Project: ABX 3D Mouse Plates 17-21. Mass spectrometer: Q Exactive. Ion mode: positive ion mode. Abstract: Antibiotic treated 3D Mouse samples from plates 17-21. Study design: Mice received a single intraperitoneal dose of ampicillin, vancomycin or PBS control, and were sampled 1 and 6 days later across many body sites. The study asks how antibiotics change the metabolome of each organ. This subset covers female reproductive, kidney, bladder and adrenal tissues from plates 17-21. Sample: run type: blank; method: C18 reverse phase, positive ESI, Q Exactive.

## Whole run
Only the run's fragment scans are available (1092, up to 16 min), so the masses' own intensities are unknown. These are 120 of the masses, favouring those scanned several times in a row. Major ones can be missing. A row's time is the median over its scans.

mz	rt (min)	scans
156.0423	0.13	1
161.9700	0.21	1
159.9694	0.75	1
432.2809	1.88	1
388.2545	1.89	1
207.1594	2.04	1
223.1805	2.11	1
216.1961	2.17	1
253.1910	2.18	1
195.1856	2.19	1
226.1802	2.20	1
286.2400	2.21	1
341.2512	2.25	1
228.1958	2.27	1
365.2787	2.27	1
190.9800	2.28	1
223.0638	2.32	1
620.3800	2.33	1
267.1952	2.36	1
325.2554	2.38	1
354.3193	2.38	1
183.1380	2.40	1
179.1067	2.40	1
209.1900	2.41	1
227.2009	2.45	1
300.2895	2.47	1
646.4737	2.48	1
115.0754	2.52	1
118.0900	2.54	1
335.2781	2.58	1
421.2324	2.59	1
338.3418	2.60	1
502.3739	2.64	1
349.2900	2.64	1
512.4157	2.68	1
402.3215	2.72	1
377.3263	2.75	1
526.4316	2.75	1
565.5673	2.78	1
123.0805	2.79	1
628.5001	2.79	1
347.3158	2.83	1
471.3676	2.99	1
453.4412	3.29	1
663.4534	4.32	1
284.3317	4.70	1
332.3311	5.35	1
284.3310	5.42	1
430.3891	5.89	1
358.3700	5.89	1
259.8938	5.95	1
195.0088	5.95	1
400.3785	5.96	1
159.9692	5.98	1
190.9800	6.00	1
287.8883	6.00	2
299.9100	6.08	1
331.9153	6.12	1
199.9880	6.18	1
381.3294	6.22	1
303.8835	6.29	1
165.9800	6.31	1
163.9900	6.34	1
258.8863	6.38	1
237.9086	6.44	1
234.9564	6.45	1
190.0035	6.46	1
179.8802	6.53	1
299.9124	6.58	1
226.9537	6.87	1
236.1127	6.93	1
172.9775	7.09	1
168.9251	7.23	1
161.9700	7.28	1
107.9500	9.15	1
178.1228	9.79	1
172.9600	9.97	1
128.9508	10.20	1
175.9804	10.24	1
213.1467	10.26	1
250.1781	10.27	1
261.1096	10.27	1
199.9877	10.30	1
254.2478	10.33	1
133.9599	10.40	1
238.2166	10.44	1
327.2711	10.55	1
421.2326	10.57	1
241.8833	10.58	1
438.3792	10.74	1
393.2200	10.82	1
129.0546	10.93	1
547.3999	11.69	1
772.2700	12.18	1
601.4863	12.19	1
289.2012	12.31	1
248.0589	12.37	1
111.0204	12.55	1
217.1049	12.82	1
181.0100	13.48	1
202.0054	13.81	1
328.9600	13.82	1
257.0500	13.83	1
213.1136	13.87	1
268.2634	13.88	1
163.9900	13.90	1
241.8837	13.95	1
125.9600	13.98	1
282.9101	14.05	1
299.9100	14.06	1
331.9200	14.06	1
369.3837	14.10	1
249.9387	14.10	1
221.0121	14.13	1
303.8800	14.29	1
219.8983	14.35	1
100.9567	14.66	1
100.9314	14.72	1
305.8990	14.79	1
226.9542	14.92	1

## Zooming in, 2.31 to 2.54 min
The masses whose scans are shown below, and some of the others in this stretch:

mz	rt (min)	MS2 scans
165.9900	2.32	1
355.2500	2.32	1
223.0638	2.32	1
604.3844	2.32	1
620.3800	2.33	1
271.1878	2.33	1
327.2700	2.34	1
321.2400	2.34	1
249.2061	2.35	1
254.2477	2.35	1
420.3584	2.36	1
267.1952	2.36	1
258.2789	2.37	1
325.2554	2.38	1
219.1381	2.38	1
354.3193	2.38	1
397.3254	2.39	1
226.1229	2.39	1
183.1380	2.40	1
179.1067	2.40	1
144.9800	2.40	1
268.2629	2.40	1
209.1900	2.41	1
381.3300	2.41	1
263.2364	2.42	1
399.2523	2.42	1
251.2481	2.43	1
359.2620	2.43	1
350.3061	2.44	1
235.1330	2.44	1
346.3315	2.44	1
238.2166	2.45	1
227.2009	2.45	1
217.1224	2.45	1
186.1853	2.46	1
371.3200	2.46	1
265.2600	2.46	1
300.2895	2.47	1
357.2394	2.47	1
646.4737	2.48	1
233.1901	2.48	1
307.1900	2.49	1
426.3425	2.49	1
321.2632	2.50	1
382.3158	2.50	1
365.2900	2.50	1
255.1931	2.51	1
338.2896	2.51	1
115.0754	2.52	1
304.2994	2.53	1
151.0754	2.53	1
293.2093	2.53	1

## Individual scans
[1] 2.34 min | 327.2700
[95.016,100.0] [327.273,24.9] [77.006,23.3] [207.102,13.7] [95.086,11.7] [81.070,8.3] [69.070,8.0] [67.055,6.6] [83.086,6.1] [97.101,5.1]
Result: No formula scored well. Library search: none.

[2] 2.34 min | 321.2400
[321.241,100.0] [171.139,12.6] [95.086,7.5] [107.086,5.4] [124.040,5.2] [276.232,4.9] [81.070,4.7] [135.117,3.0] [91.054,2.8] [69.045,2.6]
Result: Tentative composition C18H34NaO3+. This spectrum alone may not be enough to confirm it.
Structure candidates for C18H34O3 [M+Na]+, most likely first: FA 18:1+1O, CCCCCCCCC1OC1CCCCCCCC(=O)O, p=0.27; other, p=0.73
Fragment ions: 81.070 = C6H9+; 91.054 = C7H7+; 95.086 = C7H11+; 107.086 = C8H11+; 135.117 = C10H15+; 171.139 = C10H19O2+; 321.241 = C18H34NaO3+ (precursor)

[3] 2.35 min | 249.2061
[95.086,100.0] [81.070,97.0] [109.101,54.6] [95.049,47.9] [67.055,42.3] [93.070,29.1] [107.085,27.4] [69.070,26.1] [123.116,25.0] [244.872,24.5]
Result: Tentative composition C13H29O4+.
Fragment ions: 67.055 = C5H7+; 69.070 = C5H9+; 81.070 = C6H9+; 93.070 = C7H9+; 95.049 = C6H7O+; 95.086 = C7H11+; 107.085 = C8H11+; 109.101 = C8H13+; 123.116 = C9H15+

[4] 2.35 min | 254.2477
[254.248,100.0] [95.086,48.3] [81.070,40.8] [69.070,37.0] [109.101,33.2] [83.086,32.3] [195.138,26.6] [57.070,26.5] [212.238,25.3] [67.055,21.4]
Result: The ion is C16H32NO+.
Fragment ions: 57.070 = C4H9+; 67.055 = C5H7+; 69.070 = C5H9+; 81.070 = C6H9+; 83.086 = C6H11+; 95.086 = C7H11+; 109.101 = C8H13+; 212.238 = C14H30N+ (loss of C2H2O); 254.248 = C16H32NO+ (precursor)

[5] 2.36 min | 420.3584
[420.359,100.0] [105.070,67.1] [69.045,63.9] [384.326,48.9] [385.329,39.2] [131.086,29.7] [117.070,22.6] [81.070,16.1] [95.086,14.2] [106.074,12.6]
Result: No formula scored well. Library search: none.

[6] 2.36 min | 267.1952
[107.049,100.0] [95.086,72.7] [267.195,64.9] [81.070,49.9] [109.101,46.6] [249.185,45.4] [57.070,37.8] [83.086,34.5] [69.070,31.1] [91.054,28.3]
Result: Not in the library, but it fragments like FA 18:3;O offset by -28.0313 = -C2H4. That gives C16H26O3 ([M+H]+). The formula is firmer than the structure.
Fragment ions: 57.070 = C4H9+; 69.070 = C5H9+; 81.070 = C6H9+; 83.086 = C6H11+; 91.054 = C7H7+; 95.086 = C7H11+; 107.049 = C7H7O+; 109.101 = C8H13+; 249.185 = C16H25O2+ (loss of H2O); 267.195 = C16H27O3+ (precursor)

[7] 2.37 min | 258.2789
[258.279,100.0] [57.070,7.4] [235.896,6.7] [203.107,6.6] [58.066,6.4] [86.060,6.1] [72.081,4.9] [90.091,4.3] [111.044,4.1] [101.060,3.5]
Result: The ion is C16H36NO+.

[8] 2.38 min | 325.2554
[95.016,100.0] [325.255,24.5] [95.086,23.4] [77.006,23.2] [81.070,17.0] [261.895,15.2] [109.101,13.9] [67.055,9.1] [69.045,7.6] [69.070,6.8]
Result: No formula scored well. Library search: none.

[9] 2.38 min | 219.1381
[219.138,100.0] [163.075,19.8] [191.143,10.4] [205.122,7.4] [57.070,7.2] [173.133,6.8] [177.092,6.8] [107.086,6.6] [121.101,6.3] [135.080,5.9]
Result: The ion is C14H19O2+.
Fragment ions: 57.070 = C4H9+; 107.086 = C8H11+; 121.101 = C9H13+ (loss of C5H6O2); 135.080 = C9H11O+ (loss of C5H8O); 163.075 = C10H11O2+ (loss of C4H8); 173.133 = C13H17+ (loss of CH2O2); 177.092 = C11H13O2+ (loss of C3H6); 191.143 = C13H19O+ (loss of CO); 205.122 = C13H17O2+ (loss of CH2); 219.138 = C14H19O2+ (precursor)

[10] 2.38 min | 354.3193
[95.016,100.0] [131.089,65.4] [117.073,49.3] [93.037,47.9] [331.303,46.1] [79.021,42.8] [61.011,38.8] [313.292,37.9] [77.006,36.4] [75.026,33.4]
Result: No formula scored well. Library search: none.

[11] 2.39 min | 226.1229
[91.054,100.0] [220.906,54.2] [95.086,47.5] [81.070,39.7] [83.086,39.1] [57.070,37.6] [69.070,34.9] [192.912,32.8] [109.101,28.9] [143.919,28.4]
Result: Tentative composition C15H16NO+. This spectrum alone may not be enough to confirm it.
Fragment ions: 57.070 = C4H9+; 69.070 = C5H9+; 81.070 = C6H9+; 83.086 = C6H11+; 91.054 = C7H7+; 95.086 = C7H11+

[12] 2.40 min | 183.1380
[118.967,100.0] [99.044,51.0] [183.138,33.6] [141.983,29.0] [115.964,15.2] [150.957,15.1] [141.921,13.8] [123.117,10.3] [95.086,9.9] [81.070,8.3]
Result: Likely formula C11H18O2 ([M+H]+, ion C11H19O2+). Some main peaks are unassigned, so the spectrum may be mixed.

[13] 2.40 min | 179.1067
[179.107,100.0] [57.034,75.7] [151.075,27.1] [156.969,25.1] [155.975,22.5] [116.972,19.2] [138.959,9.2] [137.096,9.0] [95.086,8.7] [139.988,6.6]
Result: Likely formula C11H14O2 ([M+H]+, ion C11H15O2+).
Fragment ions: 57.034 = C3H5O+; 95.086 = C7H11+ (loss of C4H4O2); 137.096 = C9H13O+ (loss of C2H2O); 151.075 = C9H11O2+ (loss of C2H4); 179.107 = C11H15O2+ (precursor)

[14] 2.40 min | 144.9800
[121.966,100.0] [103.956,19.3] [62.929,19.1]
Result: Reads as inorganic or metal-containing ion. A better scan would help confirm this.

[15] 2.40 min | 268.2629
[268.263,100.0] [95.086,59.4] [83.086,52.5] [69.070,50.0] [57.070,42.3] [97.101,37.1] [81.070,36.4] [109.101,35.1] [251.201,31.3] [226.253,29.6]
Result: The ion is C17H34NO+.
Fragment ions: 57.070 = C4H9+; 69.070 = C5H9+; 81.070 = C6H9+; 83.086 = C6H11+; 95.086 = C7H11+; 97.101 = C7H13+; 109.101 = C8H13+; 226.253 = C15H32N+ (loss of C2H2O); 268.263 = C17H34NO+ (precursor)

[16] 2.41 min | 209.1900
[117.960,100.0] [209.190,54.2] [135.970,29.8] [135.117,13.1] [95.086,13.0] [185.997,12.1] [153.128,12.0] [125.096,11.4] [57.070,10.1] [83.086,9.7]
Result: Tentative composition C14H25O+. Some main peaks are unassigned, so the spectrum may be mixed.

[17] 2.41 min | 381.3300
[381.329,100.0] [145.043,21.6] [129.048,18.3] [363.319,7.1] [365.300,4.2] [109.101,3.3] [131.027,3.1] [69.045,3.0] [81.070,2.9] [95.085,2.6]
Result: Losses from the precursor: H2O to 363.319. No formula scored well. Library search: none.

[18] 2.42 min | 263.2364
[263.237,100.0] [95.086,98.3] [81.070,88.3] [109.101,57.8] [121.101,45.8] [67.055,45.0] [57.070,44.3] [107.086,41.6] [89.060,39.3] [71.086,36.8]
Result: The ion is C18H31O+.
Fragment ions: 57.070 = C4H9+; 67.055 = C5H7+; 71.086 = C5H11+; 81.070 = C6H9+; 95.086 = C7H11+; 107.086 = C8H11+; 109.101 = C8H13+; 121.101 = C9H13+; 263.237 = C18H31O+ (precursor)

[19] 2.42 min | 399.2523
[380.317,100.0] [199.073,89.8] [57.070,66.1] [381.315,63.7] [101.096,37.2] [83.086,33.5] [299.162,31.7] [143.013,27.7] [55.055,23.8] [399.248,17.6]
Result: The ion is C18H40O7P+.
Fragment ions: 55.055 = C4H7+; 57.070 = C4H9+; 83.086 = C6H11+; 101.096 = C6H13O+; 199.073 = C6H16O5P+; 299.162 = C12H28O6P+; 399.248 = C18H40O7P+ (precursor)

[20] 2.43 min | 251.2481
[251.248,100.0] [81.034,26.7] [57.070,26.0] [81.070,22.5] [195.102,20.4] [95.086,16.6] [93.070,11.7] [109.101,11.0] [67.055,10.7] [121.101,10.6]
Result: No formula scored well. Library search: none.

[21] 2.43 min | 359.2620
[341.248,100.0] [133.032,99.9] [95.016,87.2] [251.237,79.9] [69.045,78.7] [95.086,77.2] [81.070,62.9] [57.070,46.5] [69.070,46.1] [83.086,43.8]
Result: No formula scored well. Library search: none.

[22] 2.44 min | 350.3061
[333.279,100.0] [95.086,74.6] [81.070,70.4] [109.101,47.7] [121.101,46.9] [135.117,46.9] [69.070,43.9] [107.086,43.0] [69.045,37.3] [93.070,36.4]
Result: The ion is C22H40NO2+.
Fragment ions: 69.070 = C5H9+; 81.070 = C6H9+; 93.070 = C7H9+; 95.086 = C7H11+; 107.086 = C8H11+; 109.101 = C8H13+; 121.101 = C9H13+; 135.117 = C10H15+; 333.279 = C22H37O2+ (loss of NH3)

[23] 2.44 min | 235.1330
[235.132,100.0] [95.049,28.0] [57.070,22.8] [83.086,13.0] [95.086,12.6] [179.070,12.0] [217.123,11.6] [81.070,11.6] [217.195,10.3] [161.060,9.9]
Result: The ion is C14H19O3+.
Fragment ions: 57.070 = C4H9+; 81.070 = C6H9+; 83.086 = C6H11+; 95.049 = C6H7O+; 95.086 = C7H11+; 161.060 = C10H9O2+ (loss of C4H10O); 179.070 = C10H11O3+ (loss of C4H8); 217.123 = C14H17O2+ (loss of H2O); 235.132 = C14H19O3+ (precursor)

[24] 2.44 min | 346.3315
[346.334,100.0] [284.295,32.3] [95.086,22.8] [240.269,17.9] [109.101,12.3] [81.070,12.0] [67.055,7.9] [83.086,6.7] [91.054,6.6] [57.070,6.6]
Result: Formula candidates: C20H44NO3+ 0.79. Assuming C20H44NO3+: assigned ions: 284.295 C18H38NO+, 240.269 C16H34N+, 109.101 C8H13+, 95.086 C7H11+, 91.054 C7H7+, 83.086 C6H11+, 81.070 C6H9+, 67.055 C5H7+, 57.070 C4H9+. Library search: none.

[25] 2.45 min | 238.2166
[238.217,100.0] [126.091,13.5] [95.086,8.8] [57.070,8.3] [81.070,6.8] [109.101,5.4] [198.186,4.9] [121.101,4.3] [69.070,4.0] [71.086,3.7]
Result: The ion is C15H28NO+.
Fragment ions: 57.070 = C4H9+; 69.070 = C5H9+; 71.086 = C5H11+; 81.070 = C6H9+; 95.086 = C7H11+; 109.101 = C8H13+; 121.101 = C9H13+; 198.186 = C12H24NO+ (loss of C3H4); 238.217 = C15H28NO+ (precursor)

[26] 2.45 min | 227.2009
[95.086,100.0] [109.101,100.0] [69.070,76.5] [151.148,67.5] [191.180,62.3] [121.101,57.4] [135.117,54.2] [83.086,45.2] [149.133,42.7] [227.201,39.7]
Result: Likely formula C14H26O2 ([M+H]+, ion C14H27O2+).
Fragment ions: 69.070 = C5H9+; 83.086 = C6H11+; 95.086 = C7H11+; 109.101 = C8H13+; 121.101 = C9H13+; 149.133 = C11H17+; 151.148 = C11H19+ (loss of C3H8O2); 191.180 = C14H23+ (loss of 2 H2O); 227.201 = C14H27O2+ (precursor)

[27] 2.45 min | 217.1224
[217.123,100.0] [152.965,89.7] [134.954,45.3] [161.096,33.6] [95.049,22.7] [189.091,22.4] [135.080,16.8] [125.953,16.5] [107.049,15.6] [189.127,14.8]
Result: Tentative composition C14H17O2+.
Fragment ions: 95.049 = C6H7O+; 107.049 = C7H7O+; 135.080 = C9H11O+ (loss of C5H6O); 161.096 = C11H13O+ (loss of C3H4O); 189.091 = C12H13O2+ (loss of C2H4); 189.127 = C13H17O+ (loss of CO); 217.123 = C14H17O2+ (precursor)

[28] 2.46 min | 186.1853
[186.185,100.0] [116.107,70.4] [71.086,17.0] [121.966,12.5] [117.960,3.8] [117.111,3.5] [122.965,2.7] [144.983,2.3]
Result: Likely formula C11H23NO ([M+H]+, ion C11H24NO+).
Structure candidates for C11H23NO [M+H]+, most likely first: CCC(C)CNC(=O)C(C)C(C)C (in silico), p=0.10; N-[(2S)-2-methylbutyl]hexanamide, CCCCCC(=O)NCC(C)CC, p=0.06; 3-methyl-N-(2-methylbutyl)pentanamide, CCC(C)CNC(=O)CC(C)CC, p=0.06; N-pentylhexanamide, CCCCCNC(=O)CCCCC, p=0.04; other, p=0.74
Fragment ions: 71.086 = C5H11+; 116.107 = C6H14NO+ (loss of C5H10); 186.185 = C11H24NO+ (precursor)

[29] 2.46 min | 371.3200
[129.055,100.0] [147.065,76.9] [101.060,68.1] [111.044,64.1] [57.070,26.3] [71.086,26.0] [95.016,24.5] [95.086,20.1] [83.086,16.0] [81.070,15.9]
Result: No formula scored well. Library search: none.

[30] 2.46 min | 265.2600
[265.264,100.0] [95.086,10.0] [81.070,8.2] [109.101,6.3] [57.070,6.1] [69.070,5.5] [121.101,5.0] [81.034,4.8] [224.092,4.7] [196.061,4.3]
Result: No formula scored well. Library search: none.

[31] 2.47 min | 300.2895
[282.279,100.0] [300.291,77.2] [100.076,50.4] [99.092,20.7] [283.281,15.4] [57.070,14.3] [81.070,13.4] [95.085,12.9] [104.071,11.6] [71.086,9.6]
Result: Likely formula C18H37NO2 ([M+H]+, ion C18H38NO2+).
Fragment ions: 57.070 = C4H9+; 71.086 = C5H11+; 81.070 = C6H9+; 95.085 = C7H11+; 100.076 = C5H10NO+; 104.071 = C4H10NO2+; 282.279 = C18H36NO+ (loss of H2O); 300.291 = C18H38NO2+ (precursor)

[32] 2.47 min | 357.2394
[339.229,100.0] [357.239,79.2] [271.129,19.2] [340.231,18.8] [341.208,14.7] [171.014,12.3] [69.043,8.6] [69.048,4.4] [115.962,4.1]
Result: Losses from the precursor: H2O to 339.229. Formula candidates: C21H34NaO3+ 0.24. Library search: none.

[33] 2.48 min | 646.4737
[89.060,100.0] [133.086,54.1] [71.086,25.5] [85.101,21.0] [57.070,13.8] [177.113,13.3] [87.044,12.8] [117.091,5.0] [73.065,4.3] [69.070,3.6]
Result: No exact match. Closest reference: Polidocanol, CCCCCCCCCCCCOCCOCCOCCOCCOCCOCCOCCOCCOCCO ([M+NH4]+ 600.4681), shifted by +46.0055 (+CH2O2). Ion C31H68NO12+, neutral C31H64O12. The link is tentative.
Fragment ions: 57.070 = C4H9+; 69.070 = C5H9+; 71.086 = C5H11+; 73.065 = C4H9O+; 85.101 = C6H13+; 87.044 = C4H7O2+; 89.060 = C4H9O2+; 117.091 = C6H13O2+; 133.086 = C6H13O3+; 177.113 = C8H17O4+

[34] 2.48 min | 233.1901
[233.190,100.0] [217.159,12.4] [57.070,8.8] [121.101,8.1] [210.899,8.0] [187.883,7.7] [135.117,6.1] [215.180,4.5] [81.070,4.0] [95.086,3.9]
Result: The ion is C16H25O+.
Fragment ions: 57.070 = C4H9+; 81.070 = C6H9+; 95.086 = C7H11+; 121.101 = C9H13+; 135.117 = C10H15+ (loss of C6H10O); 215.180 = C16H23+ (loss of H2O); 217.159 = C15H21O+ (loss of CH4); 233.190 = C16H25O+ (precursor)

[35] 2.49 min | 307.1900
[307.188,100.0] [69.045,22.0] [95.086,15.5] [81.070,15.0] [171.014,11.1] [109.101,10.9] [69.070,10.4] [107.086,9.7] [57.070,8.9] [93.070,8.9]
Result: No formula scored well. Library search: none.

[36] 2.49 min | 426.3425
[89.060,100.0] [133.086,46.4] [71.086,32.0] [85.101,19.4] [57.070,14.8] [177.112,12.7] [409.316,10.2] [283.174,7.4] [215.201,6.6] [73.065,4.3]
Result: [M+NH4]+ of C21H44O7; a weak lead is CCCCCCCCCOCCOCCOCCOCCOCCOCCO or something close to it. Class: Organooxygen compounds.
Structure candidates for C21H44O7 [M+NH4]+, most likely first: CCCCCCCCCOCCOCCOCCOCCOCCOCCO, p=0.37; CC(C)CCCCCCOCCOCCOCCOCCOCCOCCO (in silico), p=0.04; other, p=0.59
Fragment ions: 57.070 = C4H9+; 71.086 = C5H11+; 73.065 = C4H9O+; 85.101 = C6H13+; 89.060 = C4H9O2+; 133.086 = C6H13O3+; 177.112 = C8H17O4+; 215.201 = C13H27O2+; 283.174 = C12H27O7+; 409.316 = C21H45O7+ (loss of NH3)

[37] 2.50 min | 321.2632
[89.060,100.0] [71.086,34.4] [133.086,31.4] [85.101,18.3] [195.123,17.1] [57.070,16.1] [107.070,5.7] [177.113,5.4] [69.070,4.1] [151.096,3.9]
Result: Likely formula C17H36O5 ([M+H]+, ion C17H37O5+).
Fragment ions: 57.070 = C4H9+; 69.070 = C5H9+; 71.086 = C5H11+; 85.101 = C6H13+; 107.070 = C4H11O3+; 195.123 = C8H19O5+

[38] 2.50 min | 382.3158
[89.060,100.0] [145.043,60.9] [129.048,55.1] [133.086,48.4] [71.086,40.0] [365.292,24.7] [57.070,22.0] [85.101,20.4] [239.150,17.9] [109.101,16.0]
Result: No formula scored well. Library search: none.

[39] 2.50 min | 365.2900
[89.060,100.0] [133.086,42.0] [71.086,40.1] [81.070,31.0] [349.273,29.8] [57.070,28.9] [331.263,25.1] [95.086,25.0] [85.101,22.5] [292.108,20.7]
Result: Formula candidates: C19H41O6+ 0.27. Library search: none.

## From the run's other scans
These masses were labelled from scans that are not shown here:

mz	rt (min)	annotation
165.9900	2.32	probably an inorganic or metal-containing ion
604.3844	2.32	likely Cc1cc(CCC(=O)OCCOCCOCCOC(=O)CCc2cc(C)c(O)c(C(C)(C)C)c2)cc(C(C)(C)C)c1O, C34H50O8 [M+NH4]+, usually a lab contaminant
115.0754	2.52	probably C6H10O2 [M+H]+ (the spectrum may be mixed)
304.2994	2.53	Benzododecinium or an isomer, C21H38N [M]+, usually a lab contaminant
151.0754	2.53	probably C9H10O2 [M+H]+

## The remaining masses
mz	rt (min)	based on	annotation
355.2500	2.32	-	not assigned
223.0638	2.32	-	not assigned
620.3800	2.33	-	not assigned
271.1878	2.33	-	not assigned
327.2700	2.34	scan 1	not assigned
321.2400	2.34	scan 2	tentatively C18H34NaO3+
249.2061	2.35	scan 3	tentatively C13H29O4+
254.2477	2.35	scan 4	C16H32NO+
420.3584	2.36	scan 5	not assigned
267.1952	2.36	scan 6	probably C16H26O3 [M+H]+
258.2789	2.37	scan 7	probably C16H36NO+
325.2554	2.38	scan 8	not assigned
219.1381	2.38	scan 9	C14H19O2+
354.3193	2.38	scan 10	not assigned
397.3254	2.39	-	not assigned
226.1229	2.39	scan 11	tentatively C15H16NO+
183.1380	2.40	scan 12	probably C11H18O2 [M+H]+ (the spectrum may be mixed)
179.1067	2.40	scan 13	probably C11H14O2 [M+H]+
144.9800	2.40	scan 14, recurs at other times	probably an inorganic or metal-containing ion (perhaps background, or a peak's tail)
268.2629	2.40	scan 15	C17H34NO+
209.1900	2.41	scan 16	tentatively C14H25O+ (the spectrum may be mixed)
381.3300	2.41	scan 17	not assigned
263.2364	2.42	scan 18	C18H31O+
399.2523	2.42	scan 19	C18H40O7P+
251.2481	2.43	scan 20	not assigned
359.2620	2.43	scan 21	not assigned
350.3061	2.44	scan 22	C22H40NO2+
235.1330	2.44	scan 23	C14H19O3+
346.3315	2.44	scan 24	not assigned
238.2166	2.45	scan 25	C15H28NO+
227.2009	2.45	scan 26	probably C14H26O2 [M+H]+
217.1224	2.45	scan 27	tentatively C14H17O2+
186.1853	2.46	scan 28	probably C11H23NO [M+H]+
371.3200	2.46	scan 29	not assigned
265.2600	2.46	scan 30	not assigned
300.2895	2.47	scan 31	probably C18H37NO2 [M+H]+
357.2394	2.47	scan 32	not assigned
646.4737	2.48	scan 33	probably C31H64O12 [M+NH4]+
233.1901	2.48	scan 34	C16H25O+
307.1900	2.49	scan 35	not assigned
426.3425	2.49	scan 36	tentatively CCCCCCCCCOCCOCCOCCOCCOCCOCCO or an isomer, C21H44O7 [M+NH4]+, usually a lab contaminant
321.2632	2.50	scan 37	probably C17H36O5 [M+H]+
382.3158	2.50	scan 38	not assigned
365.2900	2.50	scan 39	not assigned
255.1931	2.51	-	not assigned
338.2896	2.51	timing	probably [M+NH4]+ of the molecule that gives 321.2632 (C17H36O5)
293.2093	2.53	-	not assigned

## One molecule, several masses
- At 2.50 min, 2 masses probably come from one molecule, C17H36O5: 321.2632 [M+H]+ and 338.2896 [M+NH4]+.